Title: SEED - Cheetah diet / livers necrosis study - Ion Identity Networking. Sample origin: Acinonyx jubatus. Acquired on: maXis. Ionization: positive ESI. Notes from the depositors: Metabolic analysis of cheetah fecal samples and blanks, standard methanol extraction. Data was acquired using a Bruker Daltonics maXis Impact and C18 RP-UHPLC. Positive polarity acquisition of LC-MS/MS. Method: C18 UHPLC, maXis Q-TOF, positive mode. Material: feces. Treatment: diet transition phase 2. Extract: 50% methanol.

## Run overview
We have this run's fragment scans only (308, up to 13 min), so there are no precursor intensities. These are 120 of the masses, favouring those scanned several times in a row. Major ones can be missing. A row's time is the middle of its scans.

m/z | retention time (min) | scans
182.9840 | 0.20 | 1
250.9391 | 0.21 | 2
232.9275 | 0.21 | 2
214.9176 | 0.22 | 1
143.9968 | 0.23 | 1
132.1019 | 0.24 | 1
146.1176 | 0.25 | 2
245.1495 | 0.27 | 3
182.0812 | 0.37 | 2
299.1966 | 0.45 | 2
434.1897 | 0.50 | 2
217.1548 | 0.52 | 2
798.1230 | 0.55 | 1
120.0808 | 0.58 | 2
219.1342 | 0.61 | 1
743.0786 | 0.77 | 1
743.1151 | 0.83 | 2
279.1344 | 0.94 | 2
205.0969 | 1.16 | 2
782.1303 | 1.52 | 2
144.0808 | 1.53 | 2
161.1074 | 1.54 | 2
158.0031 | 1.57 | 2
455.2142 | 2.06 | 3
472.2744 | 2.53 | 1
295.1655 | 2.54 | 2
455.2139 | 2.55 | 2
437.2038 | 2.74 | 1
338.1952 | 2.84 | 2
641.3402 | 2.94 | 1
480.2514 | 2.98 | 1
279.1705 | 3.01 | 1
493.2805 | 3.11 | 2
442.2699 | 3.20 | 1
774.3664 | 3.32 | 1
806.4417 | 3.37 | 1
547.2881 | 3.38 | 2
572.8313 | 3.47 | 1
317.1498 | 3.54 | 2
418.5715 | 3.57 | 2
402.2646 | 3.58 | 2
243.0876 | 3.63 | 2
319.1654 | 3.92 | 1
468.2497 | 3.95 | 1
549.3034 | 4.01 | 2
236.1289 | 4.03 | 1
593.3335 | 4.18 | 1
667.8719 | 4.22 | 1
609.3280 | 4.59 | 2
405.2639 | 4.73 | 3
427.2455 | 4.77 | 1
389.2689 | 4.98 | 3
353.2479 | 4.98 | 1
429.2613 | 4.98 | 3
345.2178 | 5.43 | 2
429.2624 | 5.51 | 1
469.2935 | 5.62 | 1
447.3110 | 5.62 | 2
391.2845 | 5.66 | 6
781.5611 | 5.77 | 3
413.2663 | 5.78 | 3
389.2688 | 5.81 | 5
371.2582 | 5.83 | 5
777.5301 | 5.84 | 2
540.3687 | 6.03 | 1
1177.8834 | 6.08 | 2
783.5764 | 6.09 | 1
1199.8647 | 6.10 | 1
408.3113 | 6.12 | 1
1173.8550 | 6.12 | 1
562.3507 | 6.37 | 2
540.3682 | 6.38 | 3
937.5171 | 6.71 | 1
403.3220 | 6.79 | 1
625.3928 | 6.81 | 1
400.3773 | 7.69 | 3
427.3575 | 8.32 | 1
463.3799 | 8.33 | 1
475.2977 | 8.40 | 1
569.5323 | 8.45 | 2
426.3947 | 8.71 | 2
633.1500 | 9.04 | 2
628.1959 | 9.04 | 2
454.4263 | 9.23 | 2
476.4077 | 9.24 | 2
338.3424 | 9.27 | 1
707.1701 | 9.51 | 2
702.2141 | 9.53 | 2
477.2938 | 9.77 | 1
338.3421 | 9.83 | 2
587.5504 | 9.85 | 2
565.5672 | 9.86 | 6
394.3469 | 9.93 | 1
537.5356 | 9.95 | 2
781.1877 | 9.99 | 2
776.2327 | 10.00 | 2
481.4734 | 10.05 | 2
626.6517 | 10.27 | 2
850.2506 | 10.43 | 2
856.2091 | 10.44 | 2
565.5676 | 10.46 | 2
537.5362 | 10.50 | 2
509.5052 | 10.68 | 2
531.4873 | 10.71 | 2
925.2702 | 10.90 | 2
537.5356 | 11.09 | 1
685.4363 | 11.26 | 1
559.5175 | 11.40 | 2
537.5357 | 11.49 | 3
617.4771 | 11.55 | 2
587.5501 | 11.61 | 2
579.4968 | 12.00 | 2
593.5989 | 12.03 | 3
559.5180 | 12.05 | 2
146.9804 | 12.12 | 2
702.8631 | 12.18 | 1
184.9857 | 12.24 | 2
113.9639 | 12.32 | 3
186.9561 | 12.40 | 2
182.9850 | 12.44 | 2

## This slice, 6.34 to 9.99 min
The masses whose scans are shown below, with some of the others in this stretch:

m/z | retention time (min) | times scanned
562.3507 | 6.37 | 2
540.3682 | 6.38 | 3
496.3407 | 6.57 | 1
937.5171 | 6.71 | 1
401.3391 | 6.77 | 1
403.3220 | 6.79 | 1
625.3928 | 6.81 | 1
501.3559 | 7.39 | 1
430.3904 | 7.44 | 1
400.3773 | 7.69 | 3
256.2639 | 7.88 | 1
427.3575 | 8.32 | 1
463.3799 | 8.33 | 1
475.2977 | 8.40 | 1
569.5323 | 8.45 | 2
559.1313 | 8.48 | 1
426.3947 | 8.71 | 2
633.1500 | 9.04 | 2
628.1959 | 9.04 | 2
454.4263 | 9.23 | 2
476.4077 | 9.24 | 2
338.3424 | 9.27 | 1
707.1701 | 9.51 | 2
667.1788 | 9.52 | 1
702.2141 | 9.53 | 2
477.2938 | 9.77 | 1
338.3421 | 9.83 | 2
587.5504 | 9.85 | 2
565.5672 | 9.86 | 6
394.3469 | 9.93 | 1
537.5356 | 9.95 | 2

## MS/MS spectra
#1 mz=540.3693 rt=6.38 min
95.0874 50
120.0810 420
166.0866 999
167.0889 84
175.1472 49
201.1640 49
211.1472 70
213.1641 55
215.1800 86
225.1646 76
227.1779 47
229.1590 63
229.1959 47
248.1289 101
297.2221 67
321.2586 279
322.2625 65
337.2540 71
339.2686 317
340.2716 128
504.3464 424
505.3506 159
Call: [M+H]+ of Phe-DCA (C33H49NO5); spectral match. CC(CCC(=O)NC(Cc1ccccc1)C(=O)O)C1CCC2C3CCC4CC(O)CCC4(C)C3CC(O)C12C Could also be Phenylalanine conjugated chenodeoxycholic acid (CC(CCC(=O)NC(Cc1ccccc1)C(=O)O)C1CCC2C3C(O)CC4CC(O)CCC4(C)C3CCC12C).
Peak formulas, by exact mass: 120.0810: C8H10N+; 166.0866: C9H12NO2+; 201.1640: C15H21+; 213.1641: C16H21+; 215.1800: C16H23+; 225.1646: C17H21+; 229.1590: C16H21O+; 229.1959: C17H25+; 248.1289: C14H18NO3+; 297.2221: C21H29O+; 321.2586: C24H33+; 339.2686: C24H35O+; 504.3464: C33H46NO3+ loss of 2 H2O

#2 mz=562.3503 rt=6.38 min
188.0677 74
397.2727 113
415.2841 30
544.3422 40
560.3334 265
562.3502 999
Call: Elutes with scan 1, and the two masses fit one molecule, C33H49NO5, as [M+H]+ there and [M+Na]+ here. The ion is then C33H49NNaO5+.

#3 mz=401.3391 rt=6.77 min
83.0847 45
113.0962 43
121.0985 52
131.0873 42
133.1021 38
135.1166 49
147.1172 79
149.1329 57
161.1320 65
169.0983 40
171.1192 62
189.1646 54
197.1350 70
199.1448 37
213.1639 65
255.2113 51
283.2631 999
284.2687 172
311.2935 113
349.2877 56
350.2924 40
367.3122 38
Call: Best ion formula, uncertain: C27H45O2+. (p = 0.83).
Chance of each structure for C27H44O2 [M+H]+: alfacalcidol, C=C1C(=CC=C2CCCC3(C)C2CCC3C(C)CCCC(C)C)CC(O)CC1O, p=0.11; CC(=O)OC1CCC2(C)C(=CCC3C2CCC2(C)C(C(C)CC(C)C)CCC32)C1, p=0.05; something else, p=0.84
Peak formulas, by exact mass: 83.0847: C6H11+; 113.0962: C7H13O+; 135.1166: C10H15+; 147.1172: C11H15+; 149.1329: C11H17+; 161.1320: C12H17+; 189.1646: C14H21+; 213.1639: C16H21+; 255.2113: C19H27+; 283.2631: C18H35O2+; 311.2935: C20H39O2+ loss of C7H6; 349.2877: C26H37+

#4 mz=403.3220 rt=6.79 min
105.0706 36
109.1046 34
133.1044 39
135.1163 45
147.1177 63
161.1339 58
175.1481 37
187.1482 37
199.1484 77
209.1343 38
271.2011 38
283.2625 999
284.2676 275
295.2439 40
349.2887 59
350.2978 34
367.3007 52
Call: Best ion formula, uncertain: C26H43O3+. (p = 0.62).
Chance of each structure for C26H42O3 [M+H]+: CC(=O)C12CCCCC1CC1C3CC(C)C4(O)CC(O)CCC4(C)C3CCC12C, p=0.07; CC1CCOC2C1C1(C)CCC34CC35CCC(O)C(C)(C)C5CCC4C1(C)C2O, p=0.06; CC12CCC(O)CC1=CCC1C2CCC2(C)C(CCCC3(O)CCOC3)CCC12, p=0.05; C=C1C(O)CC(=CC=C2CCCC3(C)C2CCC3C(C)CCCC(C)O)CC1O, p=0.05; something else, p=0.77
Peak formulas, by exact mass: 135.1163: C10H15+; 147.1177: C11H15+; 199.1484: C15H19+; 283.2625: C18H35O2+; 349.2887: C26H37+ loss of 3 H2O; 367.3007: C26H39O+ loss of 2 H2O

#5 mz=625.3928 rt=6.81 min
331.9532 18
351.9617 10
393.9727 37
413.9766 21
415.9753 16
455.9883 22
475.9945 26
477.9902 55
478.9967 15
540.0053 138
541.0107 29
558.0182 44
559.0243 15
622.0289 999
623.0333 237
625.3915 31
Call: Best ion formula, uncertain: C34H57O10+. The call may need more than this one scan. Much of the strong signal is not assigned to this ion.

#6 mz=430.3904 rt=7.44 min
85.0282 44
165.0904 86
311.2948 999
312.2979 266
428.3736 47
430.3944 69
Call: Ion formula C25H52NO4+; adduct and structure open. A better scan would help confirm this. (p = 0.92).
Peak formulas, by exact mass: 85.0282: C4H5O2+; 165.0904: C10H13O2+; 311.2948: C20H39O2+; 430.3944: C25H52NO4+ (precursor)

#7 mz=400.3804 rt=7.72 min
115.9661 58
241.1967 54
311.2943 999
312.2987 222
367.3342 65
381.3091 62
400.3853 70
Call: Ion formula C24H50NO3+; adduct and structure open. A better scan would help confirm this. (p = 0.92).
Chance of each structure for C24H50NO3 [M]+: 2-hydroxyethyl-dimethyl-(2-octadecanoyloxyethyl)azanium, CCCCCCCCCCCCCCCCCC(=O)OCC[N+](C)(C)CCO, p=0.34; something else, p=0.66
Peak formulas, by exact mass: 311.2943: C20H39O2+ loss of C4H11NO

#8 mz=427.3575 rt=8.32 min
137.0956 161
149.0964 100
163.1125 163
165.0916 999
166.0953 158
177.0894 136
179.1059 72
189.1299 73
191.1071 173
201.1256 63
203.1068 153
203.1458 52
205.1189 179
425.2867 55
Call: Likely formula C29H46O2 ([M+H]+, ion C29H47O2+). (p = 0.71). Likely class: Prenol lipids.
Peak formulas, by exact mass: 137.0956: C9H13O+; 149.0964: C10H13O+; 163.1125: C11H15O+; 165.0916: C10H13O2+; 179.1059: C11H15O2+; 191.1071: C12H15O2+; 203.1068: C13H15O2+

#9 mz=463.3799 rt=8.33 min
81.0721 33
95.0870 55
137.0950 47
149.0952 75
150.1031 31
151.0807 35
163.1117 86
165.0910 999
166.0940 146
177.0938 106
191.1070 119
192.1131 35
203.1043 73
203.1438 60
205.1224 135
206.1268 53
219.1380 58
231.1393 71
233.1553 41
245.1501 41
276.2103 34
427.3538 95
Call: Best ion formula, uncertain: C29H51O4+. A better scan would help confirm this. (p = 0.66).
Chance of each structure for C29H50O4 [M+H]+: Cc1c(C)c2c(c(C)c1O)CCC(C)(CCCC(C)CCCC(C)(O)CCCC(C)(C)O)O2, p=0.15; Cc1c(C)c2c(c(C)c1O)CCC(C)(CCCC(C)CC(O)CC(C)CCCC(C)(C)O)O2, p=0.06; something else, p=0.79
Peak formulas, by exact mass: 149.0952: C10H13O+; 163.1117: C11H15O+; 165.0910: C10H13O2+; 191.1070: C12H15O2+; 203.1438: C14H19O+; 205.1224: C13H17O2+; 219.1380: C14H19O2+

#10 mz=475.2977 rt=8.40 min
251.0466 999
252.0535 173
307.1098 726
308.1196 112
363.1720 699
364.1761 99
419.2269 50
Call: Likely formula C28H43O4P ([M+H]+, ion C28H44O4P+). (p = 0.90). Likely class: Organic phosphoric acids and derivatives.
Peak formulas, by exact mass: 251.0466: C12H12O4P+; 307.1098: C16H20O4P+; 363.1720: C20H28O4P+

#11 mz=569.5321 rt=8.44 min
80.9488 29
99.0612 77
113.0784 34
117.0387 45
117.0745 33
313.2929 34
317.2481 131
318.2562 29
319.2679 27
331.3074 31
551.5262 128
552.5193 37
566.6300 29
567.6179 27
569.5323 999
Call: Likely inorganic or metal-containing ion. A better scan would help confirm this. (p = 0.78)

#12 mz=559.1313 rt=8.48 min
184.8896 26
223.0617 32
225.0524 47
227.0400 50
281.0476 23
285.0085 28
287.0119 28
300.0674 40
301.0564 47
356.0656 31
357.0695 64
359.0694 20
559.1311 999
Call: Likely siloxane background ion. A better scan would help confirm this. (p = 0.93)

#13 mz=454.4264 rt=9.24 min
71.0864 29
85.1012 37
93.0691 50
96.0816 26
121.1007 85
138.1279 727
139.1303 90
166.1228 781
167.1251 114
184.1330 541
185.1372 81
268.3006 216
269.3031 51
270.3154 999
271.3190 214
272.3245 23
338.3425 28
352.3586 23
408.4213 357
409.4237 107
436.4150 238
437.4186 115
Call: [M+H]+ of C28H55NO3; a weak lead is 10-(octadecylamino)-10-oxodecanoic acid, CCCCCCCCCCCCCCCCCCNC(=O)CCCCCCCCC(=O)O or something close to it. (p = 0.69). Likely class: Fatty Acyls.
Peak formulas, by exact mass: 93.0691: C7H9+; 121.1007: C9H13+; 138.1279: C9H16N+; 166.1228: C10H16NO+; 184.1330: C10H18NO2+; 268.3006: C18H38N+; 270.3154: C18H40N+; 408.4213: C27H54NO+ loss of CH2O2; 436.4150: C28H54NO2+ loss of H2O

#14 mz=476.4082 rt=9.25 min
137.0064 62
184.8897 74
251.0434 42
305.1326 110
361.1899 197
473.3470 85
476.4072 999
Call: Elutes with scan 13, and the two masses fit one molecule, C28H55NO3, as [M+H]+ there and [M+Na]+ here. That would make the ion C28H55NNaO3+.

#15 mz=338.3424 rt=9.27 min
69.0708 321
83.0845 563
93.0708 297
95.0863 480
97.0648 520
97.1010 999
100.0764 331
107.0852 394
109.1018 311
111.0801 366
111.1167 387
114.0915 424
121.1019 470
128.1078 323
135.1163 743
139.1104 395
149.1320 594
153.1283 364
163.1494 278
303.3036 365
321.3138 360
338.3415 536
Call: Likely formula C22H43NO ([M+H]+, ion C22H44NO+). (p = 0.96). Likely class: Fatty Acyls.
Peak formulas, by exact mass: 69.0708: C5H9+; 93.0708: C7H9+; 95.0863: C7H11+; 97.0648: C6H9O+; 97.1010: C7H13+; 100.0764: C5H10NO+; 107.0852: C8H11+; 109.1018: C8H13+; 111.0801: C7H11O+; 111.1167: C8H15+; 114.0915: C6H12NO+; 121.1019: C9H13+; 128.1078: C7H14NO+; 135.1163: C10H15+; 149.1320: C11H17+; 153.1283: C10H17O+; 303.3036: C22H39+ loss of H2O + NH3; 338.3415: C22H44NO+ (precursor)

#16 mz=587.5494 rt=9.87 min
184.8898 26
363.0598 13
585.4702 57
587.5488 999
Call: Likely inorganic or metal-containing ion. A better scan would help confirm this. (p = 0.78)

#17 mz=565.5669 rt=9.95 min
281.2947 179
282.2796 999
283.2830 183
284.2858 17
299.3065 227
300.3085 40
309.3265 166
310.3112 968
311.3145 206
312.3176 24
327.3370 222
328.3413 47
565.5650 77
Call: [M+H]+ of C36H72N2O2; probably N-[2-(hexadecanoylamino)ethyl]octadecanamide, CCCCCCCCCCCCCCCCCC(=O)NCCNC(=O)CCCCCCCCCCCCCCC or a near isomer. (p = 0.73). Likely class: Fatty Acyls.
Peak formulas, by exact mass: 281.2947: C18H37N2+; 282.2796: C18H36NO+; 299.3065: C18H39N2O+; 309.3265: C20H41N2+; 310.3112: C20H40NO+; 327.3370: C20H43N2O+; 565.5650: C36H73N2O2+ (precursor)

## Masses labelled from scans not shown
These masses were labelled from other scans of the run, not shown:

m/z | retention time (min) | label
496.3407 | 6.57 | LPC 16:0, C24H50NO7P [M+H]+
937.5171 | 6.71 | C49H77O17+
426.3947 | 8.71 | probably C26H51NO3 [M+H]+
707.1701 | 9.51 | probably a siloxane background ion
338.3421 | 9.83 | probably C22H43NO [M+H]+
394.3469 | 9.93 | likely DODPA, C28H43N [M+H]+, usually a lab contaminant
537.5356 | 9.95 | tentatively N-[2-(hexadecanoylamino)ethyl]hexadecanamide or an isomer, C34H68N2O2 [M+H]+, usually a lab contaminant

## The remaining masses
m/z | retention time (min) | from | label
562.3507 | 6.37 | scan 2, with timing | probably [M+Na]+ of the molecule that gives 540.3682 (putatively Phe-DCA or an isomer)
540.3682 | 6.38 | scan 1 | putatively Phe-DCA or an isomer, C33H49NO5 [M+H]+
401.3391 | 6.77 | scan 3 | tentatively C27H45O2+
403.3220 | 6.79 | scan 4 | tentatively C26H43O3+
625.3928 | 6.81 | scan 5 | tentatively C34H57O10+ (the spectrum may be mixed)
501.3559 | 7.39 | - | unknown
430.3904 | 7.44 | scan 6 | probably C25H52NO4+
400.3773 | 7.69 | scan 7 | probably C24H50NO3+
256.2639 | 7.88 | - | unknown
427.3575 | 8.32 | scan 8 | probably C29H46O2 [M+H]+
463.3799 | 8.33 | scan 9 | tentatively C29H51O4+
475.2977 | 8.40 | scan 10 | probably C28H43O4P [M+H]+
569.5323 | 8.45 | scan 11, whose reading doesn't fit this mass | unknown
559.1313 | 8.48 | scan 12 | probably a siloxane background ion
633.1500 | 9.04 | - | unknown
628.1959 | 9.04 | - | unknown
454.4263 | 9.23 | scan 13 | tentatively 10-(octadecylamino)-10-oxodecanoic acid or an isomer, C28H55NO3 [M+H]+, usually a lab contaminant
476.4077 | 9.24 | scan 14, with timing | probably [M+Na]+ of the molecule that gives 454.4263 (tentatively 10-(octadecylamino)-10-oxodecanoic acid or an isomer), usually a lab contaminant
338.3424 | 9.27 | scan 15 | probably C22H43NO [M+H]+
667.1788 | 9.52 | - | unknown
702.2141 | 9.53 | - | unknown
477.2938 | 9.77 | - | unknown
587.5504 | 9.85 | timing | probably [M+Na]+ of the molecule that gives 565.5672 (likely N-[2-(hexadecanoylamino)ethyl]octadecanamide or an isomer), usually a lab contaminant
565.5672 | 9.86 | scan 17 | likely N-[2-(hexadecanoylamino)ethyl]octadecanamide or an isomer, C36H72N2O2 [M+H]+, usually a lab contaminant

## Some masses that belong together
- At 6.38 min, 2 masses probably come from one molecule, putatively Phe-DCA or an isomer (C33H49NO5): 540.3682 [M+H]+ and 562.3507 [M+Na]+.
- At 9.23 min, 2 masses probably come from one molecule, tentatively 10-(octadecylamino)-10-oxodecanoic acid or an isomer (C28H55NO3), usually a lab contaminant: 454.4263 [M+H]+ and 476.4077 [M+Na]+.
- At 9.86 min, 2 masses probably come from one molecule, likely N-[2-(hexadecanoylamino)ethyl]octadecanamide or an isomer (C36H72N2O2), usually a lab contaminant: 565.5672 [M+H]+ and 587.5504 [M+Na]+.